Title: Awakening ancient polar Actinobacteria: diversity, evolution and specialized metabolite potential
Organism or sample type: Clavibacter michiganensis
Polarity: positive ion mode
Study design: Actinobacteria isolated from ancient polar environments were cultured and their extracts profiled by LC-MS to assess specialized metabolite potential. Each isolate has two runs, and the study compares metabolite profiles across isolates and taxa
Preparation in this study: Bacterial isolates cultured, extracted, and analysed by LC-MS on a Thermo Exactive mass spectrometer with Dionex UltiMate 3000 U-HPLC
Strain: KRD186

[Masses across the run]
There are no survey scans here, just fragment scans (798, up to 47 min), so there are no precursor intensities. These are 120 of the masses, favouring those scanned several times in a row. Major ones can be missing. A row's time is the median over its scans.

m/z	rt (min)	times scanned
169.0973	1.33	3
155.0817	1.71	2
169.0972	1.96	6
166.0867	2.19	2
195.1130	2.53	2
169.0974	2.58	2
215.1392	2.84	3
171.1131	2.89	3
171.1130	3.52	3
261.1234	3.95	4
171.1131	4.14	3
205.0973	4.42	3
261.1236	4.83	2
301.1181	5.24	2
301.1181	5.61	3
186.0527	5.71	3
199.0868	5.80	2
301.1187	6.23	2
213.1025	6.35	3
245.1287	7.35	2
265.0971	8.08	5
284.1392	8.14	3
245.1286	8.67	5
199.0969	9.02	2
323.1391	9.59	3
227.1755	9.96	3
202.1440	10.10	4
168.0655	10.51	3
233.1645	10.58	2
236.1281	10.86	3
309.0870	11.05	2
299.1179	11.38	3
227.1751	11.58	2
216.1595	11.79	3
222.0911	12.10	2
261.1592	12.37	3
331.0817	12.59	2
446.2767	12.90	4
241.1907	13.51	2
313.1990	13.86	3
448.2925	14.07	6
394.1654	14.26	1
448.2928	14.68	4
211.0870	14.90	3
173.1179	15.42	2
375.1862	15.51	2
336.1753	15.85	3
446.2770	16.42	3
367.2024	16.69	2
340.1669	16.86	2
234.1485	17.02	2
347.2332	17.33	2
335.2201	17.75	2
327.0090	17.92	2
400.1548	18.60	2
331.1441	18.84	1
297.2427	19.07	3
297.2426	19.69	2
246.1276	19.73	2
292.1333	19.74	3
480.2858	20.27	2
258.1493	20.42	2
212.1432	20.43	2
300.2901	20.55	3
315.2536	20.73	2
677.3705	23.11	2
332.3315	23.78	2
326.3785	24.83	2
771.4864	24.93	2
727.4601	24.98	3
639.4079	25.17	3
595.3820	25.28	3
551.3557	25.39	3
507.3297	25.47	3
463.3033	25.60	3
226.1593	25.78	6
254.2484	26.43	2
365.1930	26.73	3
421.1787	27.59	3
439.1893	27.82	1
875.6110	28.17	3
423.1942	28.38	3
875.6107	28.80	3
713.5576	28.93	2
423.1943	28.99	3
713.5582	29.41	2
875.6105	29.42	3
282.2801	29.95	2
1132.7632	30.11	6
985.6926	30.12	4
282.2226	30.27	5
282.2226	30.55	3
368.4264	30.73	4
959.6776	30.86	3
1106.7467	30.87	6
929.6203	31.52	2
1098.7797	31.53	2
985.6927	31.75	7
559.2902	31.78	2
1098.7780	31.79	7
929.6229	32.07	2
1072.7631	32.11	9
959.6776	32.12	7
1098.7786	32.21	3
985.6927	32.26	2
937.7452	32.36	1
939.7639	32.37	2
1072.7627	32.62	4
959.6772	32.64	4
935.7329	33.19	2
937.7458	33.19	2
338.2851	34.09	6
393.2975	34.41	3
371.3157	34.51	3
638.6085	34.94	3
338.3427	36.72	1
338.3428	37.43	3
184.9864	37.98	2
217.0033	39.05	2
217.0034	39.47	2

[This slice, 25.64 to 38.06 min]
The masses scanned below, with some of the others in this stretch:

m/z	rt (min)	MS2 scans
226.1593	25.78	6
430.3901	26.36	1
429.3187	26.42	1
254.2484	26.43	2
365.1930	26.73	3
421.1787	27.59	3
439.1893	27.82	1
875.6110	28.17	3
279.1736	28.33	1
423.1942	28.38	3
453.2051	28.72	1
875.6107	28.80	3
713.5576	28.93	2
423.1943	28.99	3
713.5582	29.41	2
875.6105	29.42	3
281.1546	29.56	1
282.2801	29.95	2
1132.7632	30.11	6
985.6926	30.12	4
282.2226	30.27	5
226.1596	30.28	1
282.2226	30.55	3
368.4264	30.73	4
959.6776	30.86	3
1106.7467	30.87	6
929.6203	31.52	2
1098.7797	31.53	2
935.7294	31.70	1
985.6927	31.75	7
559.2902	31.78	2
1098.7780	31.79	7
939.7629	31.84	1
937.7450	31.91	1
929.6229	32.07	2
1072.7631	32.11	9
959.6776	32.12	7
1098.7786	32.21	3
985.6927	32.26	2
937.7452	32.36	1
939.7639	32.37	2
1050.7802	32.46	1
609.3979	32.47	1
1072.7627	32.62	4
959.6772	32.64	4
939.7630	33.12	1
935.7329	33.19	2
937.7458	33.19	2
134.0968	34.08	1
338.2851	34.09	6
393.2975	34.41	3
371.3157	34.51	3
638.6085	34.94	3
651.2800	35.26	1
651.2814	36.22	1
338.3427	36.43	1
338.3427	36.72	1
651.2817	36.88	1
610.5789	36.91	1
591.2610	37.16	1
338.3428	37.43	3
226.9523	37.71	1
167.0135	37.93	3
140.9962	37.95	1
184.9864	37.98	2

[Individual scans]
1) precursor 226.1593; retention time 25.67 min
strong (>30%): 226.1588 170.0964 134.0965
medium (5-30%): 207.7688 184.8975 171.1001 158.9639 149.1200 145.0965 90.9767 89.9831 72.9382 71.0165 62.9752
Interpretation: Tentative composition C16H20N+. (p = 0.64).
Annotated peaks: m/z 134.0965 C9H12N+ (loss of C7H8) | m/z 149.1200 C10H15N+• | m/z 170.0964 C12H12N+ (loss of C4H8) | m/z 226.1588 C16H20N+ (precursor)

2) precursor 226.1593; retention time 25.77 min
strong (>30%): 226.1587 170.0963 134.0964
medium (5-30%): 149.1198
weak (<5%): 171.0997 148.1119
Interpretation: The ion is C16H20N+. (p = 1.00). Class: Benzene and substituted derivatives.
Annotated peaks: m/z 134.0964 C9H12N+ (loss of C7H8) | m/z 170.0963 C12H12N+ (loss of C4H8) | m/z 226.1587 C16H20N+ (precursor)

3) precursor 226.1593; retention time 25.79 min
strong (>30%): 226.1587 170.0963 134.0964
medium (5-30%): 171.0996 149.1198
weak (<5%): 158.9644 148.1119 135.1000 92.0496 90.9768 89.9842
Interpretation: The ion is C16H20N+. (p = 1.00). Class: Benzene and substituted derivatives.
Annotated peaks: m/z 134.0964 C9H12N+ (loss of C7H8) | m/z 149.1198 C10H15N+• | m/z 170.0963 C12H12N+ (loss of C4H8) | m/z 226.1587 C16H20N+ (precursor)

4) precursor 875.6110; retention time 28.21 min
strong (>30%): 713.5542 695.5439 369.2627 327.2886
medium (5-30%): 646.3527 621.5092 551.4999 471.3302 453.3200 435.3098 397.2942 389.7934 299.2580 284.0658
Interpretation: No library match. No confident formula. Precursor loses C6H10O5 to 713.5542, C6H12O6 to 695.5439.

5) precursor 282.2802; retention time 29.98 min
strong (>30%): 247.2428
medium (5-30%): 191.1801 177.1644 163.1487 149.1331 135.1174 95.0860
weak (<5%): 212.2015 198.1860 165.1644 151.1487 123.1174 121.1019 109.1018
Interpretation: The ion is C18H36NO+. (p = 1.00).
Annotated peaks: m/z 95.0860 C7H11+ | m/z 135.1174 C10H15+ | m/z 149.1331 C11H17+ | m/z 247.2428 C18H31+ (loss of H2O + NH3)

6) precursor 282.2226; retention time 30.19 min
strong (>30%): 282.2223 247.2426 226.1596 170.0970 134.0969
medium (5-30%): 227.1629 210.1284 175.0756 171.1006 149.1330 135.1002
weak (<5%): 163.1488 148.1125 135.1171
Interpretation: C20H28N+; most likely C20H27N as [M+H]+. No structure assigned. (p = 0.99). Class: Benzene and substituted derivatives.
Possible structures for C20H27N [M+H]+ (probability): DBDPA, CC(C)(C)c1ccc(Nc2ccc(C(C)(C)C)cc2)cc1 0.29 | none of these 0.71
Annotated peaks: m/z 134.0969 C9H12N+ | m/z 148.1125 C10H14N+ | m/z 149.1330 C11H17+ | m/z 163.1488 C12H19+ | m/z 170.0970 C12H12N+ | m/z 210.1284 C15H16N+ (loss of C5H12) | m/z 226.1596 C16H20N+ (loss of C4H8) | m/z 282.2223 C20H28N+ (precursor)

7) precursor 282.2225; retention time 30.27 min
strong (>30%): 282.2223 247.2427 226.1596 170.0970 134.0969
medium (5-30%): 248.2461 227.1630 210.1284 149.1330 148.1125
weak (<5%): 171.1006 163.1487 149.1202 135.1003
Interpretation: C20H28N+; most likely C20H27N as [M+H]+. No structure assigned. (p = 0.99). Class: Benzene and substituted derivatives.
Possible structures for C20H27N [M+H]+ (probability): DBDPA, CC(C)(C)c1ccc(Nc2ccc(C(C)(C)C)cc2)cc1 0.29 | none of these 0.71
Annotated peaks: m/z 134.0969 C9H12N+ | m/z 148.1125 C10H14N+ | m/z 149.1330 C11H17+ | m/z 170.0970 C12H12N+ | m/z 210.1284 C15H16N+ (loss of C5H12) | m/z 226.1596 C16H20N+ (loss of C4H8) | m/z 282.2223 C20H28N+ (precursor)

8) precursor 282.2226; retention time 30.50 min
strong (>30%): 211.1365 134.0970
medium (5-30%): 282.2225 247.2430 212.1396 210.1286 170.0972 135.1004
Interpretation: C20H28N+; most likely C20H27N as [M+H]+. No structure assigned. (p = 0.99). Class: Benzene and substituted derivatives.
Possible structures for C20H27N [M+H]+ (probability): N-phenyl-4-(2,4,4-trimethylpentan-2-yl)aniline, CC(C)(C)CC(C)(C)c1ccc(Nc2ccccc2)cc1 0.32 | DBDPA, CC(C)(C)c1ccc(Nc2ccc(C(C)(C)C)cc2)cc1 0.04 | none of these 0.64
Annotated peaks: m/z 134.0970 C9H12N+ | m/z 170.0972 C12H12N+ | m/z 210.1286 C15H16N+ (loss of C5H12) | m/z 211.1365 C15H17N+• | m/z 282.2225 C20H28N+ (precursor)

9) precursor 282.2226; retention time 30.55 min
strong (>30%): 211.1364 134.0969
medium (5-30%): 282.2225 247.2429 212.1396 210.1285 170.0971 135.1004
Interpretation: C20H28N+; most likely C20H27N as [M+H]+. No structure assigned. (p = 0.99). Class: Benzene and substituted derivatives.
Possible structures for C20H27N [M+H]+ (probability): N-phenyl-4-(2,4,4-trimethylpentan-2-yl)aniline, CC(C)(C)CC(C)(C)c1ccc(Nc2ccccc2)cc1 0.32 | DBDPA, CC(C)(C)c1ccc(Nc2ccc(C(C)(C)C)cc2)cc1 0.04 | none of these 0.64
Annotated peaks: m/z 134.0969 C9H12N+ | m/z 170.0971 C12H12N+ | m/z 210.1285 C15H16N+ (loss of C5H12) | m/z 211.1364 C15H17N+• | m/z 282.2225 C20H28N+ (precursor)

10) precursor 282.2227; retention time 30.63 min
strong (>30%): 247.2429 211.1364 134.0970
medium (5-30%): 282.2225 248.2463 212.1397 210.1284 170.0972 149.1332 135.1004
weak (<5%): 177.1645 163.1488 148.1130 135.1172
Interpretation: C20H28N+; most likely C20H27N as [M+H]+. No structure assigned. (p = 0.96).
Possible structures for C20H27N [M+H]+ (probability): N-phenyl-4-(2,4,4-trimethylpentan-2-yl)aniline, CC(C)(C)CC(C)(C)c1ccc(Nc2ccccc2)cc1 0.32 | DBDPA, CC(C)(C)c1ccc(Nc2ccc(C(C)(C)C)cc2)cc1 0.04 | none of these 0.64
Annotated peaks: m/z 134.0970 C9H12N+ | m/z 149.1332 C11H17+ | m/z 163.1488 C12H19+ | m/z 170.0972 C12H12N+ | m/z 210.1284 C15H16N+ (loss of C5H12) | m/z 211.1364 C15H17N+• | m/z 282.2225 C20H28N+ (precursor)

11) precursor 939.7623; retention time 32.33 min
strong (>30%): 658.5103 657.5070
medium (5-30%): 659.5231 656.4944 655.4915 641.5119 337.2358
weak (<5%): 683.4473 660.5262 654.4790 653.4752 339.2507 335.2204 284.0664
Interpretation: Tentative composition C57H104NaO8+.
Annotated peaks: m/z 337.2358 C18H34NaO4+ | m/z 641.5119 C39H70NaO5+ | m/z 653.4752 C39H66NaO6+ | m/z 655.4915 C39H68NaO6+ | m/z 657.5070 C39H70NaO6+

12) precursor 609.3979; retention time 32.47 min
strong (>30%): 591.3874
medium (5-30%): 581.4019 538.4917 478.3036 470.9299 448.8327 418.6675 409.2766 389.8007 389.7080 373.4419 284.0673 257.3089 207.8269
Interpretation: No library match. No confident formula. Precursor loses H2O to 591.3874, CO to 581.4019.

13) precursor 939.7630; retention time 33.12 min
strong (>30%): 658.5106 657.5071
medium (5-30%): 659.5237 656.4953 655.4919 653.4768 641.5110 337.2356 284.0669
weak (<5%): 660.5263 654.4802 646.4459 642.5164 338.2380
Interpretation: Tentative composition C57H104NaO8+.
Annotated peaks: m/z 337.2356 C18H34NaO4+ | m/z 641.5110 C39H70NaO5+ | m/z 653.4768 C39H66NaO6+ | m/z 655.4919 C39H68NaO6+ | m/z 657.5071 C39H70NaO6+

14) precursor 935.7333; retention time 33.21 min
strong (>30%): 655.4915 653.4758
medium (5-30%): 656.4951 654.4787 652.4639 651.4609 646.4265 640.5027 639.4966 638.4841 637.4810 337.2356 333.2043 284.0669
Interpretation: Tentative composition C57H100NaO8+.
Annotated peaks: m/z 333.2043 C18H30NaO4+ | m/z 337.2356 C18H34NaO4+ | m/z 637.4810 C39H66NaO5+ | m/z 639.4966 C39H68NaO5+ | m/z 651.4609 C39H64NaO6+ | m/z 653.4758 C39H66NaO6+ | m/z 655.4915 C39H68NaO6+

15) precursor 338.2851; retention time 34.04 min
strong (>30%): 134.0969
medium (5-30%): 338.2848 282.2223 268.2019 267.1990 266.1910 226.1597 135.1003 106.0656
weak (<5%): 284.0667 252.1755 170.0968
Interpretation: The ion is C24H36N+. (p = 1.00). Class: Benzene and substituted derivatives.
Annotated peaks: m/z 106.0656 C7H8N+ | m/z 134.0969 C9H12N+ | m/z 226.1597 C16H20N+ | m/z 252.1755 C18H22N+ (loss of C6H14) | m/z 266.1910 C19H24N+ (loss of C5H12) | m/z 267.1990 C19H25N+• | m/z 282.2223 C20H28N+ (loss of C4H8) | m/z 338.2848 C24H36N+ (precursor)

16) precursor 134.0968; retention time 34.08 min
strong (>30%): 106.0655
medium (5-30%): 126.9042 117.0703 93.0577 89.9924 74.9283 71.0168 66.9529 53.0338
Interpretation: C9H12N+; most likely C9H11N as [M+H]+. No structure assigned. (p = 0.98).
Annotated peaks: m/z 106.0655 C7H8N+ (loss of C2H4) | m/z 117.0703 C9H9+ (loss of NH3)

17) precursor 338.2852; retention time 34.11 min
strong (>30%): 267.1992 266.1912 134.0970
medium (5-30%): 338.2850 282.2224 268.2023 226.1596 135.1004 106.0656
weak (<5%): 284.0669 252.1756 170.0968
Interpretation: The ion is C24H36N+. (p = 1.00). Class: Benzene and substituted derivatives.
Annotated peaks: m/z 106.0656 C7H8N+ | m/z 134.0970 C9H12N+ | m/z 226.1596 C16H20N+ | m/z 266.1912 C19H24N+ (loss of C5H12) | m/z 267.1992 C19H25N+• | m/z 282.2224 C20H28N+ (loss of C4H8) | m/z 338.2850 C24H36N+ (precursor)

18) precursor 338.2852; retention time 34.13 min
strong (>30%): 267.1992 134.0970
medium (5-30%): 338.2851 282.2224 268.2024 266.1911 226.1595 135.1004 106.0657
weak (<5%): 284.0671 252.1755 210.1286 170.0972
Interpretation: The ion is C24H36N+. (p = 1.00). Class: Benzene and substituted derivatives.
Annotated peaks: m/z 106.0657 C7H8N+ | m/z 134.0970 C9H12N+ | m/z 226.1595 C16H20N+ | m/z 252.1755 C18H22N+ (loss of C6H14) | m/z 266.1911 C19H24N+ (loss of C5H12) | m/z 267.1992 C19H25N+• | m/z 282.2224 C20H28N+ (loss of C4H8) | m/z 338.2851 C24H36N+ (precursor)

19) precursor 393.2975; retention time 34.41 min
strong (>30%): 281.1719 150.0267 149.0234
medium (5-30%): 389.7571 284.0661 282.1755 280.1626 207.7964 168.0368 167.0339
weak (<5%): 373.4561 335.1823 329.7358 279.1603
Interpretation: Tentative composition C22H42NaO4+. This scan alone may not settle the call.

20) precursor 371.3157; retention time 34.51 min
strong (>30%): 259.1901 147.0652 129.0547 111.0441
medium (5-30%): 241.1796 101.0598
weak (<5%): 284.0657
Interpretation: Level 3: C22H42O4 | [M+H]+ | Di(2-ethylhexyl) adipate or isomer | CCCCC(CC)COC(=O)CCCCC(=O)OCC(CC)CCCC. (Lipids and lipid-like molecules / Fatty Acyls).
Annotated peaks: m/z 101.0598 C5H9O2+ | m/z 111.0441 C6H7O2+ | m/z 129.0547 C6H9O3+ | m/z 147.0652 C6H11O4+ | m/z 241.1796 C14H25O3+ | m/z 259.1901 C14H27O4+

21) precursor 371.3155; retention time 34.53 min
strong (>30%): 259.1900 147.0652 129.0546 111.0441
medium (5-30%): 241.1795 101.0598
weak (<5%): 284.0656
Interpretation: [M+H]+ of C22H42O4. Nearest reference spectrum Di(2-ethylhexyl) adipate, CCCCC(CC)COC(=O)CCCCC(=O)OCC(CC)CCCC; the fit is partial, so an isomer is as likely. Belongs to Lipids and lipid-like molecules > Fatty Acyls.
Annotated peaks: m/z 101.0598 C5H9O2+ | m/z 111.0441 C6H7O2+ | m/z 129.0546 C6H9O3+ | m/z 147.0652 C6H11O4+ | m/z 241.1795 C14H25O3+ | m/z 259.1900 C14H27O4+

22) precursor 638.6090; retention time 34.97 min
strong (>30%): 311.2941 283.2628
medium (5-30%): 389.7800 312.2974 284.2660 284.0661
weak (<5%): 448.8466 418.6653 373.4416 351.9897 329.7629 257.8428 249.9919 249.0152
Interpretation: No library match. Candidate ion formulas, none certain: C40H80NO4+ 0.45.

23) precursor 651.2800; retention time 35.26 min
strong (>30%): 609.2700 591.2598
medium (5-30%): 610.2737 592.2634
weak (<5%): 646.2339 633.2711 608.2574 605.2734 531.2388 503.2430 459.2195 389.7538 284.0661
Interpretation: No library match. Candidate ion formulas, none certain: C34H44NaO11+ 0.55. The first would be C34H44O11 as [M+Na]+. Precursor loses C2H2O to 609.2700.

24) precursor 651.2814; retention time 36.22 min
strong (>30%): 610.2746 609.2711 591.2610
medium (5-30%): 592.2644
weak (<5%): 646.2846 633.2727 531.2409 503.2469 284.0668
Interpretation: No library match. Candidate ion formulas, none certain: C34H44NaO11+ 0.31. Precursor loses C2H2O to 609.2711, C2H4O2 to 591.2610.

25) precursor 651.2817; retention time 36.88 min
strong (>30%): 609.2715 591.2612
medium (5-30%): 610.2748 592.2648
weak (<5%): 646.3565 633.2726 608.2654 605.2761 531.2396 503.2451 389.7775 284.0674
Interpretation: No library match. Candidate ion formulas, none certain: C34H44NaO11+ 0.09. Precursor loses C2H2O to 609.2715, C2H4O2 to 591.2612.

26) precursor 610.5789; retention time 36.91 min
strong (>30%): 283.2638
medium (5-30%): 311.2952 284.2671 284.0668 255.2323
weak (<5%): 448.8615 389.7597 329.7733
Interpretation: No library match. Candidate ion formulas, none certain: C38H76NO4+ 0.38.

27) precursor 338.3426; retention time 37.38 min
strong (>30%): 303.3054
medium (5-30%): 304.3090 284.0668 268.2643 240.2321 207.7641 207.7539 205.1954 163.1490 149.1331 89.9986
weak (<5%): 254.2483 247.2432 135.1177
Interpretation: Tentative composition C22H44NO+. (p = 0.87).
Annotated peaks: m/z 135.1177 C10H15+ | m/z 149.1331 C11H17+ | m/z 163.1490 C12H19+ | m/z 240.2321 C15H30NO+ (loss of C7H14) | m/z 254.2483 C16H32NO+ (loss of C6H12) | m/z 268.2643 C17H34NO+ (loss of C5H10) | m/z 303.3054 C22H39+ (loss of H2O + NH3)

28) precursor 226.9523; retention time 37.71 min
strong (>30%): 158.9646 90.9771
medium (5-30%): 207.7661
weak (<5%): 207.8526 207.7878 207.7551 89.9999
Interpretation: Reads as salt cluster ion. (p = 0.65)

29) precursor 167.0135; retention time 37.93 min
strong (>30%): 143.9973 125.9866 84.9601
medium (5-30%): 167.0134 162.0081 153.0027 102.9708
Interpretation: Reads as inorganic or metal-containing ion. (p = 0.80)

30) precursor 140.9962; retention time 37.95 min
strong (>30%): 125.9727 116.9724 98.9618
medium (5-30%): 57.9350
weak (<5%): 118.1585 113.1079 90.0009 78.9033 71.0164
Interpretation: Reads as inorganic or metal-containing ion. (p = 0.80)

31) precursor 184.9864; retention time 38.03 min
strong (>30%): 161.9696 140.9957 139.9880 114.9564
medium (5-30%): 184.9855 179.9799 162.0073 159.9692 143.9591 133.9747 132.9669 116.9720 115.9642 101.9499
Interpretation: Reads as inorganic or metal-containing ion. (p = 0.80)

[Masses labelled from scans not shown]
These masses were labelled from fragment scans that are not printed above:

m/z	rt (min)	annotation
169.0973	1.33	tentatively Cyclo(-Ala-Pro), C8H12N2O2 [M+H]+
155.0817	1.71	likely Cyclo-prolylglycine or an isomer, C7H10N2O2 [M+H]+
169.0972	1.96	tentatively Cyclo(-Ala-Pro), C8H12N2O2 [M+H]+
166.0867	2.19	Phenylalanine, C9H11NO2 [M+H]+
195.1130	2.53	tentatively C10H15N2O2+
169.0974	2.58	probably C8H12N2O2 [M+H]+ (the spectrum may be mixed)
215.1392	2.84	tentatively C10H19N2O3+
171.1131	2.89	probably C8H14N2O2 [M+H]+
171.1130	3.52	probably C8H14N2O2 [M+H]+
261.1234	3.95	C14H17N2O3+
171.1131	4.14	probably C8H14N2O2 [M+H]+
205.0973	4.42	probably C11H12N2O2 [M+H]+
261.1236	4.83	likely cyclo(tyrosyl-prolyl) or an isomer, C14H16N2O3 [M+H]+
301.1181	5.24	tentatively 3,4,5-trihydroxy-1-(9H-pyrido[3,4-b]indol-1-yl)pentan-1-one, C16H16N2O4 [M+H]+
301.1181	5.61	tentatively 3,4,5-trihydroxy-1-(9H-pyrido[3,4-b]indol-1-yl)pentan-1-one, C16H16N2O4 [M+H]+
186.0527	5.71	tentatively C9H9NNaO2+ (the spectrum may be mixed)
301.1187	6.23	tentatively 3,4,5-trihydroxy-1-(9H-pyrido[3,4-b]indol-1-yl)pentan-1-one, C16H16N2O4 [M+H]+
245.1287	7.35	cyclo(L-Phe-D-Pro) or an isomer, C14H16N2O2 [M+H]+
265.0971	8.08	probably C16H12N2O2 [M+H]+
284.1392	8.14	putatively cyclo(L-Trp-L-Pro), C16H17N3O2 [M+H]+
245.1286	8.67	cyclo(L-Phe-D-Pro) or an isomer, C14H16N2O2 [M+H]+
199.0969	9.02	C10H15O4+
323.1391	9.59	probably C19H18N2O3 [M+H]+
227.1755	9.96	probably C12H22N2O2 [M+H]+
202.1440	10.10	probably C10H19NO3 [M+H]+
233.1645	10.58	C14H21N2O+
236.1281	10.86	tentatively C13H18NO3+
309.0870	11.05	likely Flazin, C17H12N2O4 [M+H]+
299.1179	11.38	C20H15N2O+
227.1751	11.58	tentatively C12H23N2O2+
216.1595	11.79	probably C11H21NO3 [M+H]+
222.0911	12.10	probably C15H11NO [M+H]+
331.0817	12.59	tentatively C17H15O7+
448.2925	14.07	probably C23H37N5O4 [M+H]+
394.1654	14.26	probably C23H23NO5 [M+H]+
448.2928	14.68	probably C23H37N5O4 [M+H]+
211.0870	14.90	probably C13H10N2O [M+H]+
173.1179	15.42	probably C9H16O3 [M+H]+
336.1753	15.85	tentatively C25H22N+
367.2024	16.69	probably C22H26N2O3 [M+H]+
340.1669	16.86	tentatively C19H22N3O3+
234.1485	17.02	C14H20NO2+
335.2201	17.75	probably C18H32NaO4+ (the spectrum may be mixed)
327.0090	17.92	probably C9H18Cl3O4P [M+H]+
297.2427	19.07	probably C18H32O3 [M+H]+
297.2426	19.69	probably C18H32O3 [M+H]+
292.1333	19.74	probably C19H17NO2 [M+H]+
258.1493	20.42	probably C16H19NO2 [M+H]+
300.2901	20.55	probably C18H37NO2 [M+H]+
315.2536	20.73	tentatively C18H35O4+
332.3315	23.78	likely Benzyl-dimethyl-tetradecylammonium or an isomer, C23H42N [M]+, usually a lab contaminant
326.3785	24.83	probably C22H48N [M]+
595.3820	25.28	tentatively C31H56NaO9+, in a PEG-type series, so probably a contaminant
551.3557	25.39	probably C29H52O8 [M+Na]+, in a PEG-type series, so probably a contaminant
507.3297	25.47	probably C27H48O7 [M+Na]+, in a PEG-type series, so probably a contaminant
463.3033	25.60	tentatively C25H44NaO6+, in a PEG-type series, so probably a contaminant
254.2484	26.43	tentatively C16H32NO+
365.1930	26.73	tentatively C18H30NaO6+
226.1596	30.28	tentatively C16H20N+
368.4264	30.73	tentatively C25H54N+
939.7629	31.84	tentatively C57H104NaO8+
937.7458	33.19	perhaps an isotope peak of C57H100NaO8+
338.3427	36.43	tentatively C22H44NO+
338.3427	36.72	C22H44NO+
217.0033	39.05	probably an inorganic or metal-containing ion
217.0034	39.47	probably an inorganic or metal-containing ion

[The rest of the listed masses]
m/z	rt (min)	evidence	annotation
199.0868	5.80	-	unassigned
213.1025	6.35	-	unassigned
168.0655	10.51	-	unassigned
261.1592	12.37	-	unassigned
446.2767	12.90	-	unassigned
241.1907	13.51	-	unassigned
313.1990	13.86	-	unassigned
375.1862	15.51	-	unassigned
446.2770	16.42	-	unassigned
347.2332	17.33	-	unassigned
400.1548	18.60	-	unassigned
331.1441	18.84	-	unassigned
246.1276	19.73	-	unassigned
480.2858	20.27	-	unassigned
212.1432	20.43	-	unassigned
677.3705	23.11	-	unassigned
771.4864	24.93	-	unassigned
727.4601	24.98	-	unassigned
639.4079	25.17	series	likely an ethoxylated polymer, one of a series with steps of C2H4O
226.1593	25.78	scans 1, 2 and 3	tentatively C16H20N+
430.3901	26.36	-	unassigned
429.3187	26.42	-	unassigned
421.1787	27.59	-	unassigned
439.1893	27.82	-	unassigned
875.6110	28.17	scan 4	unassigned
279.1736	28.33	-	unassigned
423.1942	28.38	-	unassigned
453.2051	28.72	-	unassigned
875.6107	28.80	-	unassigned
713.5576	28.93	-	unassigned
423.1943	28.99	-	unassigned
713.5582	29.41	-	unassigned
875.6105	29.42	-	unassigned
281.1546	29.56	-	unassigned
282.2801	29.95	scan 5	C18H36NO+
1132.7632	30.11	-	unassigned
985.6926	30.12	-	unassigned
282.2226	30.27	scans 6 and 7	probably C20H27N [M+H]+
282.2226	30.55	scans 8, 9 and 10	probably C20H27N [M+H]+
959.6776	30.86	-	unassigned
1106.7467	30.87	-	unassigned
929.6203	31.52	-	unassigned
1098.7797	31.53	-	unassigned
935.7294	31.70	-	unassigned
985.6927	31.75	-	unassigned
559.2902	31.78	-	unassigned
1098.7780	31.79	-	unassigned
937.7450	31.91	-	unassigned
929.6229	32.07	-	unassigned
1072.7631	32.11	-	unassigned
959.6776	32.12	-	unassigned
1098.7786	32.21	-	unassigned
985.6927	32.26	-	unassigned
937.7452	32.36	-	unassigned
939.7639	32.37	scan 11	tentatively C57H104NaO8+
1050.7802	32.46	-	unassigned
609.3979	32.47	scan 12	unassigned
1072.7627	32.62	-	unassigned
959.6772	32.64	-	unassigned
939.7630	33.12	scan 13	tentatively C57H104NaO8+
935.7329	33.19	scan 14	tentatively C57H100NaO8+
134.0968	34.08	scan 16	probably C9H11N [M+H]+
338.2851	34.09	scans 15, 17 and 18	C24H36N+
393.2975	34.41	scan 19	tentatively C22H42NaO4+
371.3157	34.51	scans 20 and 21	tentatively Di(2-ethylhexyl) adipate or an isomer, C22H42O4 [M+H]+, usually a lab contaminant
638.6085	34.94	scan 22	unassigned
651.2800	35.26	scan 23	unassigned
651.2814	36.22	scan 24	unassigned
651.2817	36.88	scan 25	unassigned
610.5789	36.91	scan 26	unassigned
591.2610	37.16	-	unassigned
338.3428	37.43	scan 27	tentatively C22H44NO+
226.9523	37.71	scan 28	probably a salt cluster ion
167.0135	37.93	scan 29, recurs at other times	probably an inorganic or metal-containing ion (perhaps background, or a peak's tail)
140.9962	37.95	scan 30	probably an inorganic or metal-containing ion
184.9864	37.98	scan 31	probably an inorganic or metal-containing ion